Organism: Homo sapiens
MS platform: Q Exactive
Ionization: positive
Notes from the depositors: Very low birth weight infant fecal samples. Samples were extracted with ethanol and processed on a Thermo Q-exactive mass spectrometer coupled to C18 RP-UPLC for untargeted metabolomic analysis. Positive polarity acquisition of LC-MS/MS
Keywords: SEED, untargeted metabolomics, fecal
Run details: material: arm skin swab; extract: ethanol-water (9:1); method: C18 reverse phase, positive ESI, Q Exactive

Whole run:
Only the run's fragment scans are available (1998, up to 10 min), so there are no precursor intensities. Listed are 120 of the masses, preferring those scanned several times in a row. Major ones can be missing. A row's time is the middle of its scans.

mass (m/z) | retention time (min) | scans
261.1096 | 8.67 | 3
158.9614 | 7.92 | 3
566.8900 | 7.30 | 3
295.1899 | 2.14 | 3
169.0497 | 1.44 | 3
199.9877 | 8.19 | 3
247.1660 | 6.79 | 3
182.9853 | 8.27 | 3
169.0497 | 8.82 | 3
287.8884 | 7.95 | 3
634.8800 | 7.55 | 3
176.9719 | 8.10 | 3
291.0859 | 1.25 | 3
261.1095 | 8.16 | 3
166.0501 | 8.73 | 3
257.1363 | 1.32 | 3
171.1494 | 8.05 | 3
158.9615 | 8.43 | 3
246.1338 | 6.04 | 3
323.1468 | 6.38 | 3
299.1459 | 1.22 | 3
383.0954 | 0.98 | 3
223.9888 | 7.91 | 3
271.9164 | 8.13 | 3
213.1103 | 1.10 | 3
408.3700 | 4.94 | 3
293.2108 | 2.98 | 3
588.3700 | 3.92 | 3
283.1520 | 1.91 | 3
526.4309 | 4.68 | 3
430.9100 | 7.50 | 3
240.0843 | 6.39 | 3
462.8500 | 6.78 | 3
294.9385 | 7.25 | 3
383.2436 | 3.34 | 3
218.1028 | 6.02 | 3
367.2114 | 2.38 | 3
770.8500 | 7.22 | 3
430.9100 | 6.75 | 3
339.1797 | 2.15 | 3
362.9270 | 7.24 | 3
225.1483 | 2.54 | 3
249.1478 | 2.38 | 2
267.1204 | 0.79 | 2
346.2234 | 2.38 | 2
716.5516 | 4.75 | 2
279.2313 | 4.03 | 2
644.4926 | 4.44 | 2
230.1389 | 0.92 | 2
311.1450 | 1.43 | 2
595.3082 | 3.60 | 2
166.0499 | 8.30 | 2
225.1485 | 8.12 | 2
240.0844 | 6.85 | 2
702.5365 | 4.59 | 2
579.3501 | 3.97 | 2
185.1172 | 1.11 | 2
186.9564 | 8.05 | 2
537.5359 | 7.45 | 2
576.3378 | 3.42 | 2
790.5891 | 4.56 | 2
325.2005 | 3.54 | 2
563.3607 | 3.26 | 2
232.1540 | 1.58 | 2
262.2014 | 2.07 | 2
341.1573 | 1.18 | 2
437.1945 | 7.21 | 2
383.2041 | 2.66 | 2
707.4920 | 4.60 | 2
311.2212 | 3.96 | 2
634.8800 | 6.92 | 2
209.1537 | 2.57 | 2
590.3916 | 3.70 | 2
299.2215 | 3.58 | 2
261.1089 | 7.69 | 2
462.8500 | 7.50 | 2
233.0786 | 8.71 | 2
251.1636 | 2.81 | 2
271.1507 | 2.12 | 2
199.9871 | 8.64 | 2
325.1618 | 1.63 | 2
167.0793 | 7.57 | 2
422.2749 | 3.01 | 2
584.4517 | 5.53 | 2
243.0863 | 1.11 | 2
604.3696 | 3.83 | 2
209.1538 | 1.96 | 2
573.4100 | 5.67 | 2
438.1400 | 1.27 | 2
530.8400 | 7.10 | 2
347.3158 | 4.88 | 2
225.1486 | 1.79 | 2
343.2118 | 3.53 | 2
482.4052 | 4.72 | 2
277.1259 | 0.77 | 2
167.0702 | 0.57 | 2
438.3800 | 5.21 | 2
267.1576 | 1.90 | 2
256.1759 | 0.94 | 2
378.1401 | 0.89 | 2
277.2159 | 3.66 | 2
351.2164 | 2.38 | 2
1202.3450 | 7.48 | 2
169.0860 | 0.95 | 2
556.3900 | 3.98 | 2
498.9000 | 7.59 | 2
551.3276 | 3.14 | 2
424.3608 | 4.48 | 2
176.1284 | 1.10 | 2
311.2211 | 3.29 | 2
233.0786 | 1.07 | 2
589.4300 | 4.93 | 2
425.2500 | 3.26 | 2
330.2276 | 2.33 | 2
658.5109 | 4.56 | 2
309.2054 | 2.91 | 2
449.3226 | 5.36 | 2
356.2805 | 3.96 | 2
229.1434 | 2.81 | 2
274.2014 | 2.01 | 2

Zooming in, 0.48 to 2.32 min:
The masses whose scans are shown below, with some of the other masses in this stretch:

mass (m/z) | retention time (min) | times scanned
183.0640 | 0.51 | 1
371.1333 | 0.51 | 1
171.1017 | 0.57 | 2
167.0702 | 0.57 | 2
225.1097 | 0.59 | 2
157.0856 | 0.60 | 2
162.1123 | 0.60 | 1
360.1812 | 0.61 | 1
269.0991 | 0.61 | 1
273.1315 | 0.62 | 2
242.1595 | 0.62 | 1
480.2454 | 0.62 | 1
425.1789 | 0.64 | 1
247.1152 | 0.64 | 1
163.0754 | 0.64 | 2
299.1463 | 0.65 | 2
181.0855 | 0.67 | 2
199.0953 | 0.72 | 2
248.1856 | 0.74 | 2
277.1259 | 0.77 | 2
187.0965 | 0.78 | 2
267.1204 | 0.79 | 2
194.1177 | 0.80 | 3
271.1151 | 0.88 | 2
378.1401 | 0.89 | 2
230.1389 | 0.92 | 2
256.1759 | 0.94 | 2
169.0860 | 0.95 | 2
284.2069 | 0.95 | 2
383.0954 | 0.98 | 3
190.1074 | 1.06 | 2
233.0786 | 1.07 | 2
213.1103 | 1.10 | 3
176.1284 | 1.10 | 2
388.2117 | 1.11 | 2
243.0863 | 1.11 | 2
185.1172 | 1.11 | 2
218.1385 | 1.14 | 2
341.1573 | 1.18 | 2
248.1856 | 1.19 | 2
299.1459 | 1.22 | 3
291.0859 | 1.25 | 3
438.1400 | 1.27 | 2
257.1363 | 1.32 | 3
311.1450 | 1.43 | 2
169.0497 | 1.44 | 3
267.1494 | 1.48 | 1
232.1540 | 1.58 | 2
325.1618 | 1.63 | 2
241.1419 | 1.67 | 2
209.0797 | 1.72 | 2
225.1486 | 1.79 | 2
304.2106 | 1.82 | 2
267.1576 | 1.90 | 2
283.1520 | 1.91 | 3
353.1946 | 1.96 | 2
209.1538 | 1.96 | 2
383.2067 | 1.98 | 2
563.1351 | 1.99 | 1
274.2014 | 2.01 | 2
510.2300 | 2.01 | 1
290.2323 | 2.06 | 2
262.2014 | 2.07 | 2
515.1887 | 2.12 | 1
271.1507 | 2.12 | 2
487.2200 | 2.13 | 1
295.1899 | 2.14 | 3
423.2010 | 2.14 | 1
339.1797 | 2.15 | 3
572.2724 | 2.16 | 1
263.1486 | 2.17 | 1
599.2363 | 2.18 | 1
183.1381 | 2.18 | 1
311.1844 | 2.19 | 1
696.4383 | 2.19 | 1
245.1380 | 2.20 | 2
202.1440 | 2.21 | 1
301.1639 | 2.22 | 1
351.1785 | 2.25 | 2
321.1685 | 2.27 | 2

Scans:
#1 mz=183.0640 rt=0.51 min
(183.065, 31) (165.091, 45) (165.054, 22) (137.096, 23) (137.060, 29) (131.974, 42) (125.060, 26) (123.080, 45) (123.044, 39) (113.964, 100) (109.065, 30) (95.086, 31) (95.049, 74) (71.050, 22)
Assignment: Ion formula probably C9H11O4+. A better scan would help confirm this.
Peak formulas, by exact mass: 183.065 precursor; 165.054 C9H9O3+ (H2O lost); 137.060 C8H9O2+ (CH2O2 lost); 125.060 C7H9O2+ (C2H2O2 lost); 123.044 C7H7O2+ (C2H4O2 lost); 109.065 C7H9O+ (C2H2O3 lost); 95.086 C7H11+ (C2O4 lost); 95.049 C6H7O+ (C3H4O3 lost); 71.050 C4H7O+

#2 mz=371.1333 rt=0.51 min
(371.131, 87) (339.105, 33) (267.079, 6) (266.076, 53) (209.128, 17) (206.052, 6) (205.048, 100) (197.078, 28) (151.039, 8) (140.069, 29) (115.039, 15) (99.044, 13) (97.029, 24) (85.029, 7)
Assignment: By mass alone: 115.039 C5H7O3+, 85.029 C4H5O2+. Formula: undetermined. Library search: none.

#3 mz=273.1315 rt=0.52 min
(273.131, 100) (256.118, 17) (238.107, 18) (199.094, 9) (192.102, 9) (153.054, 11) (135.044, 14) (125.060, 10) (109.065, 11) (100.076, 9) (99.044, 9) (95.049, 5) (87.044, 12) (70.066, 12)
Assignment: By mass alone: 87.044 C4H7O2+, 70.066 C4H8N+. Commonly read as 70.066 (proline immonium), though other structures fit. Formula: undetermined. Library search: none.

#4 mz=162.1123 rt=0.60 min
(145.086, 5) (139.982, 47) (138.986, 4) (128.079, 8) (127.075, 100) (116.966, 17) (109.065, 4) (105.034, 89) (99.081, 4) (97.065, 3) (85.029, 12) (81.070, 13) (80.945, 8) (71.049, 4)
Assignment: Likely formula C7H12O3 ([M+NH4]+, ion C7H16NO3+). Some main peaks are unassigned, so the spectrum may be mixed.

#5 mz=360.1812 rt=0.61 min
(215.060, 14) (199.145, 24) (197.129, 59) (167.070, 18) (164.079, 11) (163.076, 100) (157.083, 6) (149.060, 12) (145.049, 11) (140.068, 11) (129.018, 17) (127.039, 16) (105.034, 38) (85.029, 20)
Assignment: Tentatively Di(propylene glycol) dibenzoate, CC(COCC(C)OC(=O)c1ccccc1)OC(=O)c1ccccc1 or a related isomer (C20H22O5, [M+NH4]+).
Peak formulas, by exact mass: 167.070 C9H11O3+; 163.076 C10H11O2+; 149.060 C9H9O2+; 145.049 C6H9O4+; 129.018 C5H5O4+; 127.039 C6H7O3+; 105.034 C7H5O+; 85.029 C4H5O2+
Chance of each structure for C20H22O5 [M+NH4]+: Di(propylene glycol) dibenzoate, CC(COCC(C)OC(=O)c1ccccc1)OC(=O)c1ccccc1: 33%; 2-(2-benzoyloxypropoxy)propyl benzoate, CC(COC(=O)c1ccccc1)OCC(C)OC(=O)c1ccccc1: 11%; 3-(3-benzoyloxypropoxy)propyl benzoate, O=C(OCCCOCCCOC(=O)c1ccccc1)c1ccccc1: 8%; 2-(1-benzoyloxypropan-2-yloxy)propyl benzoate, CC(COC(=O)c1ccccc1)OC(C)COC(=O)c1ccccc1: 6%; none of these: 42%

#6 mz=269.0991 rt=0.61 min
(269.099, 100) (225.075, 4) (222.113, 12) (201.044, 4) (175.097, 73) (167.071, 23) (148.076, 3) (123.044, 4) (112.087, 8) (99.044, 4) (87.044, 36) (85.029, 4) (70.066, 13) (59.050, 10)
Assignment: By mass alone: 87.044 C4H7O2+, 85.029 C4H5O2+, 59.050 C3H7O+. Formula: undetermined. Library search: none.

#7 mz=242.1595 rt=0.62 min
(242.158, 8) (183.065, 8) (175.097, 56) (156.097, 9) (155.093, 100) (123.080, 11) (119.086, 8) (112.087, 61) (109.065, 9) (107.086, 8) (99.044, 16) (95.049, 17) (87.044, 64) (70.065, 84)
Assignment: Ion formula probably C9H24NO6+. A better scan would help confirm this.
Peak formulas, by exact mass: 242.158 precursor; 175.097 C8H15O4+; 109.065 C7H9O+; 107.086 C8H11+; 99.044 C5H7O2+; 95.049 C6H7O+; 87.044 C4H7O2+

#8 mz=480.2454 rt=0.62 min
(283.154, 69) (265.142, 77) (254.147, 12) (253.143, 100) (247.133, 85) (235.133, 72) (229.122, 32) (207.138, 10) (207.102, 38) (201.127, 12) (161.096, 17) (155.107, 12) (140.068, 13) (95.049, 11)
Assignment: Likely formula C21H34O11 ([M+NH4]+, ion C21H38NO11+).
Peak formulas, by exact mass: 283.154 C15H23O5+; 253.143 C14H21O4+; 247.133 C15H19O3+; 235.133 C14H19O3+; 229.122 C15H17O2+; 207.138 C13H19O2+; 207.102 C12H15O3+; 201.127 C14H17O+; 161.096 C11H13O+; 155.107 C9H15O2+; 95.049 C6H7O+

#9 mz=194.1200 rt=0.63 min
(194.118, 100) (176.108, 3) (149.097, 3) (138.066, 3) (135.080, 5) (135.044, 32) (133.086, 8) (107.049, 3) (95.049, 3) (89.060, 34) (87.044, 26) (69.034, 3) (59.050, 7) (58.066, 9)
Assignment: Likely formula C11H15NO2 ([M+H]+, ion C11H16NO2+).
Peak formulas, by exact mass: 194.118 precursor; 176.108 C11H14NO+ (H2O lost); 149.097 C10H13O+ (CH3NO lost); 135.080 C9H11O+ (C2H5NO lost); 135.044 C8H7O2+ (C3H9N lost); 107.049 C7H7O+ (C4H9NO lost); 95.049 C6H7O+ (C5H9NO lost); 87.044 C4H7O2+; 69.034 C4H5O+; 59.050 C3H7O+; 58.066 C3H8N+

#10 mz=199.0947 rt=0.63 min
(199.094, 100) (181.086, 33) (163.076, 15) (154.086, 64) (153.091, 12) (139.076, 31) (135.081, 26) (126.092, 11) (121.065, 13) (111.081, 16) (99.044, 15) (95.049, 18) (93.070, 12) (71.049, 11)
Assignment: By mass alone: 93.070 C7H9+. Formula: undetermined. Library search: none.

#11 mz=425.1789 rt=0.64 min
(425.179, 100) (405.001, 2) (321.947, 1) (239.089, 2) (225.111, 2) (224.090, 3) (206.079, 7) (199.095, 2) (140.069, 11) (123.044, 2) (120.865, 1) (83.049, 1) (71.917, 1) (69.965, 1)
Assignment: The ion is C19H30NaO9+. Another ion of the same compound would help confirm this.

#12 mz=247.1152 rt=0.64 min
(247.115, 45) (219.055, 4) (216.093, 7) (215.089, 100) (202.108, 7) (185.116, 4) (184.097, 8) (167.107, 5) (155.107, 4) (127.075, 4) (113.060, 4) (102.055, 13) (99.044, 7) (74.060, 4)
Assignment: Ion formula probably C9H20NaO6+. A better scan would help confirm this.
Peak formulas, by exact mass: 247.115 precursor; 215.089 C8H16NaO5+ (CH4O lost); 185.116 C8H18NaO3+ (CH2O3 lost); 113.060 C6H9O2+; 99.044 C5H7O2+

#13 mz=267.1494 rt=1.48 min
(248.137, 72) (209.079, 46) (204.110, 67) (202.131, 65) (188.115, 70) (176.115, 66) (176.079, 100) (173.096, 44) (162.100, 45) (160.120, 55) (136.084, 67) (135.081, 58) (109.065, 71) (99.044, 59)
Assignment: Formula: undetermined. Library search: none.

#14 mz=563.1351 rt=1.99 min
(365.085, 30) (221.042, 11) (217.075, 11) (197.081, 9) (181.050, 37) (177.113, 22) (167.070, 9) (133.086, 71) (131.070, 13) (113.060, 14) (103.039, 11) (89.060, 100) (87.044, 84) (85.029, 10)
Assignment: Likely formula C24H28O14 ([M+Na]+, ion C24H28NaO14+). Class: Tannins.
Peak formulas, by exact mass: 221.042 C9H10NaO5+; 197.081 C10H13O4+; 181.050 C9H9O4+; 177.113 C8H17O4+; 167.070 C9H11O3+; 133.086 C6H13O3+; 131.070 C6H11O3+; 113.060 C6H9O2+; 103.039 C4H7O3+; 89.060 C4H9O2+; 87.044 C4H7O2+; 85.029 C4H5O2+
Chance of each structure for C24H28O14 [M+Na]+: COc1cc(C(=O)OCC2OC(Oc3c(OC)cc(C(=O)O)cc3OC)C(O)C(O)C2O)cc(OC)c1O: 50%; COc1cc(C(=O)OCC2OC(OC(=O)c3cc(OC)c(O)c(OC)c3)C(O)C(O)C2O)cc(OC)c1O: 11%; none of these: 39%

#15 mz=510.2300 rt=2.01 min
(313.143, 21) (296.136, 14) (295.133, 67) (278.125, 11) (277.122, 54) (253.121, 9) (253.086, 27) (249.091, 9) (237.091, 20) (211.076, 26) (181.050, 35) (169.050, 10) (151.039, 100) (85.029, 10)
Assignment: Likely formula C25H32O10 ([M+NH4]+, ion C25H36NO10+).
Peak formulas, by exact mass: 313.143 C19H21O4+; 277.122 C19H17O2+; 253.121 C17H17O2+; 253.086 C16H13O3+; 249.091 C17H13O2+; 237.091 C16H13O2+; 211.076 C14H11O2+; 181.050 C9H9O4+; 169.050 C8H9O4+; 151.039 C8H7O3+; 85.029 C4H5O2+

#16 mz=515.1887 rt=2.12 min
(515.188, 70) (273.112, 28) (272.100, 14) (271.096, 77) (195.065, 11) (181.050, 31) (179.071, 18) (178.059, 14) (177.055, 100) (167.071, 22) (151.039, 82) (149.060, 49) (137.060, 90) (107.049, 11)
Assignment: Likely formula C27H30O10 ([M+H]+, ion C27H31O10+).
Peak formulas, by exact mass: 515.188 precursor; 273.112 C16H17O4+; 271.096 C16H15O4+; 195.065 C10H11O4+; 181.050 C9H9O4+; 179.071 C10H11O3+; 177.055 C10H9O3+; 167.071 C9H11O3+; 151.039 C8H7O3+; 149.060 C9H9O2+; 137.060 C8H9O2+; 107.049 C7H7O+
Chance of each structure for C27H30O10 [M+H]+: COc1cc(C(CO)C(=O)c2ccc(OC(CO)C(O)c3ccc(O)c(OC)c3)c(OC)c2)ccc1O: 34%; none of these: 66%

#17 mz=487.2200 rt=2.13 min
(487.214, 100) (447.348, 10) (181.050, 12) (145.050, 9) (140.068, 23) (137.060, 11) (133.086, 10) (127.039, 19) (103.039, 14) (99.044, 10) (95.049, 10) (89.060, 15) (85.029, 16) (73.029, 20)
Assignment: By mass alone: 103.039 C4H7O3+, 89.060 C4H9O2+, 85.029 C4H5O2+, 73.029 C3H5O2+. Commonly read as 89.060 (polyethylene glycol unit), though other structures fit. Formula: undetermined. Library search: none.

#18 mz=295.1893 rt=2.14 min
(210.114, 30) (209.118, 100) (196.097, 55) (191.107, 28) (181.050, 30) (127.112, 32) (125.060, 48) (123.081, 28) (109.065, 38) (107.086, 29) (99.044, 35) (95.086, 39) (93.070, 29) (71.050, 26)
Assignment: Likely formula C17H26O4 ([M+H]+, ion C17H27O4+).
Peak formulas, by exact mass: 209.118 C12H17O3+ (C5H10O lost); 191.107 C12H15O2+; 181.050 C9H9O4+; 127.112 C8H15O+; 125.060 C7H9O2+; 109.065 C7H9O+; 107.086 C8H11+; 99.044 C5H7O2+; 95.086 C7H11+; 93.070 C7H9+; 71.050 C4H7O+

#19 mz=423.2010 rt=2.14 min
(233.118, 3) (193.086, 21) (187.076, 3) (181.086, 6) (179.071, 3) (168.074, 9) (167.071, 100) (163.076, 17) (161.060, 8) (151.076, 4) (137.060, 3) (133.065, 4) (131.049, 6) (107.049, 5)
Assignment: Tentatively 5,5'-Dimethoxysecoisolariciresinol, COc1cc(CC(CO)C(CO)Cc2cc(OC)c(O)c(OC)c2)cc(OC)c1O (C22H30O8, [M+H]+).
Peak formulas, by exact mass: 193.086 C11H13O3+; 181.086 C10H13O3+; 167.071 C9H11O3+; 163.076 C10H11O2+; 161.060 C10H9O2+; 151.076 C9H11O2+; 133.065 C9H9O+; 131.049 C9H7O+; 107.049 C7H7O+
Chance of each structure for C22H30O8 [M+H]+: 5,5'-Dimethoxysecoisolariciresinol, COc1cc(CC(CO)C(CO)Cc2cc(OC)c(O)c(OC)c2)cc(OC)c1O: 56%; COc1cc(CC(O)C(O)CC(O)CCc2cc(OC)c(O)c(OC)c2)ccc1O: 4%; none of these: 40%

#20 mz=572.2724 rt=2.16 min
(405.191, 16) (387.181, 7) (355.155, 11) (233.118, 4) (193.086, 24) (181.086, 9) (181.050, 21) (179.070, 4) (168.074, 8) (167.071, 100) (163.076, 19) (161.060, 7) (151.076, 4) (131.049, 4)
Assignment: Tentatively Ssioriside, COc1cc(CC(CO)C(COC2OCC(O)C(O)C2O)Cc2cc(OC)c(O)c(OC)c2)cc(OC)c1O or a related isomer (C27H38O12, [M+NH4]+).
Peak formulas, by exact mass: 405.191 C22H29O7+; 233.118 C14H17O3+; 193.086 C11H13O3+; 181.086 C10H13O3+; 181.050 C9H9O4+; 179.070 C10H11O3+; 167.071 C9H11O3+; 163.076 C10H11O2+; 161.060 C10H9O2+; 151.076 C9H11O2+; 131.049 C9H7O+

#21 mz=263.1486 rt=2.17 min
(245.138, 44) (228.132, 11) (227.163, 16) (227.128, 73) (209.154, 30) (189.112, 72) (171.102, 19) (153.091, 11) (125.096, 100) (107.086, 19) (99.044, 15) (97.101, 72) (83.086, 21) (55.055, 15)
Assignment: [M+H]+ of C12H22O6. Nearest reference: MG 9:1;O2; the fit is partial.
Peak formulas, by exact mass: 245.138 C12H21O5+ (H2O lost); 227.128 C12H19O4+ (2 H2O lost); 189.112 C9H17O4+ (C3H6O2 lost); 171.102 C9H15O3+ (C3H8O3 lost); 153.091 C9H13O2+; 107.086 C8H11+; 97.101 C7H13+; 83.086 C6H11+; 55.055 C4H7+

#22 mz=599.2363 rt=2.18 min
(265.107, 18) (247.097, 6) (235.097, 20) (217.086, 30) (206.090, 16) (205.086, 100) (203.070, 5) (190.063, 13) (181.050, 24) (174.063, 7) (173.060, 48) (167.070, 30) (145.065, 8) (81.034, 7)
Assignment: Likely formula C28H38O14 ([M+H]+, ion C28H39O14+). A better scan would help confirm this.
Peak formulas, by exact mass: 265.107 C14H17O5+; 247.097 C14H15O4+; 235.097 C13H15O4+; 217.086 C13H13O3+; 205.086 C12H13O3+; 203.070 C12H11O3+; 190.063 C11H10O3+•; 181.050 C9H9O4+; 173.060 C11H9O2+; 167.070 C9H11O3+; 145.065 C10H9O+; 81.034 C5H5O+

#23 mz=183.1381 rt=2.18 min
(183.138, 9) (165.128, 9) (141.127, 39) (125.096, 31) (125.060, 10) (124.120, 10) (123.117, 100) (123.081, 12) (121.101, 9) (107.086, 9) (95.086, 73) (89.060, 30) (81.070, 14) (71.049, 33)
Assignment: Likely formula C11H18O2 ([M+H]+, ion C11H19O2+).
Peak formulas, by exact mass: 183.138 precursor; 165.128 C11H17O+ (H2O lost); 141.127 C9H17O+ (C2H2O lost); 125.060 C7H9O2+ (C4H10 lost); 123.117 C9H15+ (C2H4O2 lost); 107.086 C8H11+ (C3H8O2 lost); 95.086 C7H11+ (C4H8O2 lost); 81.070 C6H9+; 71.049 C4H7O+
Chance of each structure for C11H18O2 [M+H]+: 6-(3-hexenyl)tetrahydro-2H-pyran-2-one, CCC=CCCC1CCCC(=O)O1: 11%; none of these: 89%

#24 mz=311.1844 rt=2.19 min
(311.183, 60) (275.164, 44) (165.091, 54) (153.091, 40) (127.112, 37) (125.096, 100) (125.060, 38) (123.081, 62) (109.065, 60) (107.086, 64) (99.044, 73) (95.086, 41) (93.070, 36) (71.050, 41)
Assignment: Neutral losses: 2 H2O to 275.164. Tentative formulas, best first: C17H27O5+, score 0.86. If C17H27O5+: peaks explained: 275.164 C17H23O3+, 165.091 C10H13O2+, 153.091 C9H13O2+, 127.112 C8H15O+, 125.060 C7H9O2+, 109.065 C7H9O+, 107.086 C8H11+, 99.044 C5H7O2+, 95.086 C7H11+, 93.070 C7H9+, 71.050 C4H7O+. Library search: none. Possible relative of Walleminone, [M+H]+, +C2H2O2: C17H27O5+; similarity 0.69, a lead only.

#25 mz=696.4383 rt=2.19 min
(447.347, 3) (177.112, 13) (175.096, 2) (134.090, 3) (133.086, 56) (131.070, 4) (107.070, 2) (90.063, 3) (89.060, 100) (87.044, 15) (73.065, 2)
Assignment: Likely HO-PEG15-OH, OCCOCCOCCOCCOCCOCCOCCOCCOCCOCCOCCOCCOCCOCCOCCO (C30H62O16, [M+NH4]+).
Peak formulas, by exact mass: 177.112 C8H17O4+; 133.086 C6H13O3+; 131.070 C6H11O3+; 89.060 C4H9O2+; 87.044 C4H7O2+
Chance of each structure for C30H62O16 [M+NH4]+: HO-PEG15-OH, OCCOCCOCCOCCOCCOCCOCCOCCOCCOCCOCCOCCOCCOCCOCCO: 89%; none of these: 11%

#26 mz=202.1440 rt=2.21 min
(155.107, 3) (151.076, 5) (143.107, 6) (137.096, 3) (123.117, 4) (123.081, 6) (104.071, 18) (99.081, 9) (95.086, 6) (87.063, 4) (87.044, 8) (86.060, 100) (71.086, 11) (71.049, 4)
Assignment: Tentatively GABA-C6:0, CCCCCC(=O)NCCCC(=O)O or a related isomer (C10H19NO3, [M+H]+). This structure is predicted, not taken from a compound database.
Peak formulas, by exact mass: 143.107 C8H15O2+ (C2H5NO lost); 104.071 C4H10NO2+ (C6H10O lost); 99.081 C6H11O+; 95.086 C7H11+; 87.044 C4H7O2+; 86.060 C4H8NO+; 71.086 C5H11+

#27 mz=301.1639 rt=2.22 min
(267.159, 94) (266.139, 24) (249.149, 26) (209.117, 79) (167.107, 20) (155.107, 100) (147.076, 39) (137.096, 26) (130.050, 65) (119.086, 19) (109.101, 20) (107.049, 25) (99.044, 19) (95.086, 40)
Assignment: Ion formula probably C15H25O6+. A better scan would help confirm this.
Peak formulas, by exact mass: 209.117 C12H17O3+ (C3H8O3 lost); 167.107 C10H15O2+; 155.107 C9H15O2+; 137.096 C9H13O+; 119.086 C9H11+; 109.101 C8H13+; 107.049 C7H7O+; 99.044 C5H7O2+; 95.086 C7H11+

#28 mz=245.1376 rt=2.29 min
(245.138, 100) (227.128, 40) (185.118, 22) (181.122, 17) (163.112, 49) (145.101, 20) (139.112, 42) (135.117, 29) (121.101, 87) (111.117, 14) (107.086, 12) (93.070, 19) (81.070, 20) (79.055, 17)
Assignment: Comes out with scan 21, and the two masses fit one molecule, C12H22O6, as [M+H]+ there and [M+H-H2O]+ here. So this ion is probably C12H21O5+.
Peak formulas, by exact mass: 245.138 precursor; 227.128 C12H19O4+ (H2O lost); 185.118 C10H17O3+ (C2H4O2 lost); 181.122 C11H17O2+ (CH2O2 + H2O lost); 163.112 C11H15O+; 145.101 C11H13+; 139.112 C9H15O+; 135.117 C10H15+; 111.117 C8H15+; 107.086 C8H11+; 93.070 C7H9+; 81.070 C6H9+; 79.055 C6H7+

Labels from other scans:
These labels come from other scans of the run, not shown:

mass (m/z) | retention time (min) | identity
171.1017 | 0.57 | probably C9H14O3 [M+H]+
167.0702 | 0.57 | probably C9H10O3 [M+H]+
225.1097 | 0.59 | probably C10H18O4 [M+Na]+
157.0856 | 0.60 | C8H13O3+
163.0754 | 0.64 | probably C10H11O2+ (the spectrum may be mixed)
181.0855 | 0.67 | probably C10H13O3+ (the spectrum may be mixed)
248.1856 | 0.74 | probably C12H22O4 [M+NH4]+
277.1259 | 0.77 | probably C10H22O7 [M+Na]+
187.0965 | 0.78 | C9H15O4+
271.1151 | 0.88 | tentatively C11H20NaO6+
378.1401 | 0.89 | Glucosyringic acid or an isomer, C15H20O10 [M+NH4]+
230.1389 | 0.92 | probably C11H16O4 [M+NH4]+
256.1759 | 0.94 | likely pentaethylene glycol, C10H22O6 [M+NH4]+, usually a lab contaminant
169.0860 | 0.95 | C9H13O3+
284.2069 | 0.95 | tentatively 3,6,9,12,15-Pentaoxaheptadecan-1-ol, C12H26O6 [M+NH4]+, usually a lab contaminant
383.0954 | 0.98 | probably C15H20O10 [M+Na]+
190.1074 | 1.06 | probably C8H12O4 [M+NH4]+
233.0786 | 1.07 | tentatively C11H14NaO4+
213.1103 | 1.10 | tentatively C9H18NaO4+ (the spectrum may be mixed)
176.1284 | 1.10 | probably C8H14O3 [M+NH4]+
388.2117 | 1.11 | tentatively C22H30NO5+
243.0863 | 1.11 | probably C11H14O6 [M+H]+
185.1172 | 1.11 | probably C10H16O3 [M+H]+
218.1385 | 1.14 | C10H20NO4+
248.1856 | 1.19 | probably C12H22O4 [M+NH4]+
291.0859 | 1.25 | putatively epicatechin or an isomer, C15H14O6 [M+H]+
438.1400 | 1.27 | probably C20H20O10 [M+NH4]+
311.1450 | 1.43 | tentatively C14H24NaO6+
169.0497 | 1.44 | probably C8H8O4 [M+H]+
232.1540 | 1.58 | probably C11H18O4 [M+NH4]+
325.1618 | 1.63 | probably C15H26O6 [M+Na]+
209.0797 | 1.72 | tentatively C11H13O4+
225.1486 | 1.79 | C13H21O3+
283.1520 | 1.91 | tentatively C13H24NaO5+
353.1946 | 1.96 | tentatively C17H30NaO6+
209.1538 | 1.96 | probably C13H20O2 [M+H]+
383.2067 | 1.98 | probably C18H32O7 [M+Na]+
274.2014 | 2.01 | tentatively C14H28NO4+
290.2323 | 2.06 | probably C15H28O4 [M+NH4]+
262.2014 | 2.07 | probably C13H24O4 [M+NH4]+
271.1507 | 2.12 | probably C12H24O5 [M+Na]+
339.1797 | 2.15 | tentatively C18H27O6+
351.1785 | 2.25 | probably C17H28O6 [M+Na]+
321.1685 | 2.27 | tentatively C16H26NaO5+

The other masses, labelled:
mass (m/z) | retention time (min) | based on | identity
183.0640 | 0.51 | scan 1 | tentatively C9H11O4+
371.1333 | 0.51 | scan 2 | no label
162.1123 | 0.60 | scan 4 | probably C7H12O3 [M+NH4]+ (the spectrum may be mixed)
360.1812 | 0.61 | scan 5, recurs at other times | tentatively Di(propylene glycol) dibenzoate or an isomer, C20H22O5 [M+NH4]+, usually a lab contaminant (perhaps background, or a peak's tail)
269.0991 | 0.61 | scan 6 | no label
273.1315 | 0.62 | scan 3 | no label
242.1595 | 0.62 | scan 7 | tentatively C9H24NO6+
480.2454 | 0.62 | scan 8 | probably C21H34O11 [M+NH4]+
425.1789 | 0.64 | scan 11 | probably C19H30NaO9+
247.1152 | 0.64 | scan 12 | tentatively C9H20NaO6+
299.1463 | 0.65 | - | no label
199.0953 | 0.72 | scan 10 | no label
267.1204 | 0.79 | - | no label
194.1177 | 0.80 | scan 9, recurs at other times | probably C11H15NO2 [M+H]+ (perhaps background, or a peak's tail)
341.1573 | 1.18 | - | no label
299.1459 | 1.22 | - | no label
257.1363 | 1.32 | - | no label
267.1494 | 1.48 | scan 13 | no label
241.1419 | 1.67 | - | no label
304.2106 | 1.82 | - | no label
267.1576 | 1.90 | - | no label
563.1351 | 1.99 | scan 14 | probably C24H28O14 [M+Na]+
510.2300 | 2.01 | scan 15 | probably C25H32O10 [M+NH4]+
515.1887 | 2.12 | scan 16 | probably C27H30O10 [M+H]+
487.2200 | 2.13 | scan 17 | no label
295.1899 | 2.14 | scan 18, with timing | probably C17H26O4 [M+H]+, though it may just be [M+Na]+ of the molecule that gives 290.2323 (C15H28O4)
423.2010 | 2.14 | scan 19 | tentatively 5,5'-Dimethoxysecoisolariciresinol, C22H30O8 [M+H]+
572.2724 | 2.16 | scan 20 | tentatively Ssioriside or an isomer, C27H38O12 [M+NH4]+
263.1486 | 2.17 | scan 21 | tentatively MG 9:1;O2 or an isomer, C12H22O6 [M+H]+
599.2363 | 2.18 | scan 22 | probably C28H38O14 [M+H]+
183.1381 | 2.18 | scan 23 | probably C11H18O2 [M+H]+
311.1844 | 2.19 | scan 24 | no label
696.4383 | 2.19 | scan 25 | likely HO-PEG15-OH, C30H62O16 [M+NH4]+, usually a lab contaminant
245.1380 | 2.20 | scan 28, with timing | probably [M+H-H2O]+ of the molecule that gives 263.1486 (tentatively MG 9:1;O2 or an isomer)
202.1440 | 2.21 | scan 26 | tentatively GABA-C6:0 or an isomer, C10H19NO3 [M+H]+
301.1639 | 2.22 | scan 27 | tentatively C15H25O6+

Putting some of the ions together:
- At 2.17 min, 2 masses probably come from one molecule, tentatively MG 9:1;O2 or an isomer (C12H22O6): 263.1486 [M+H]+ and 245.1380 [M+H-H2O]+.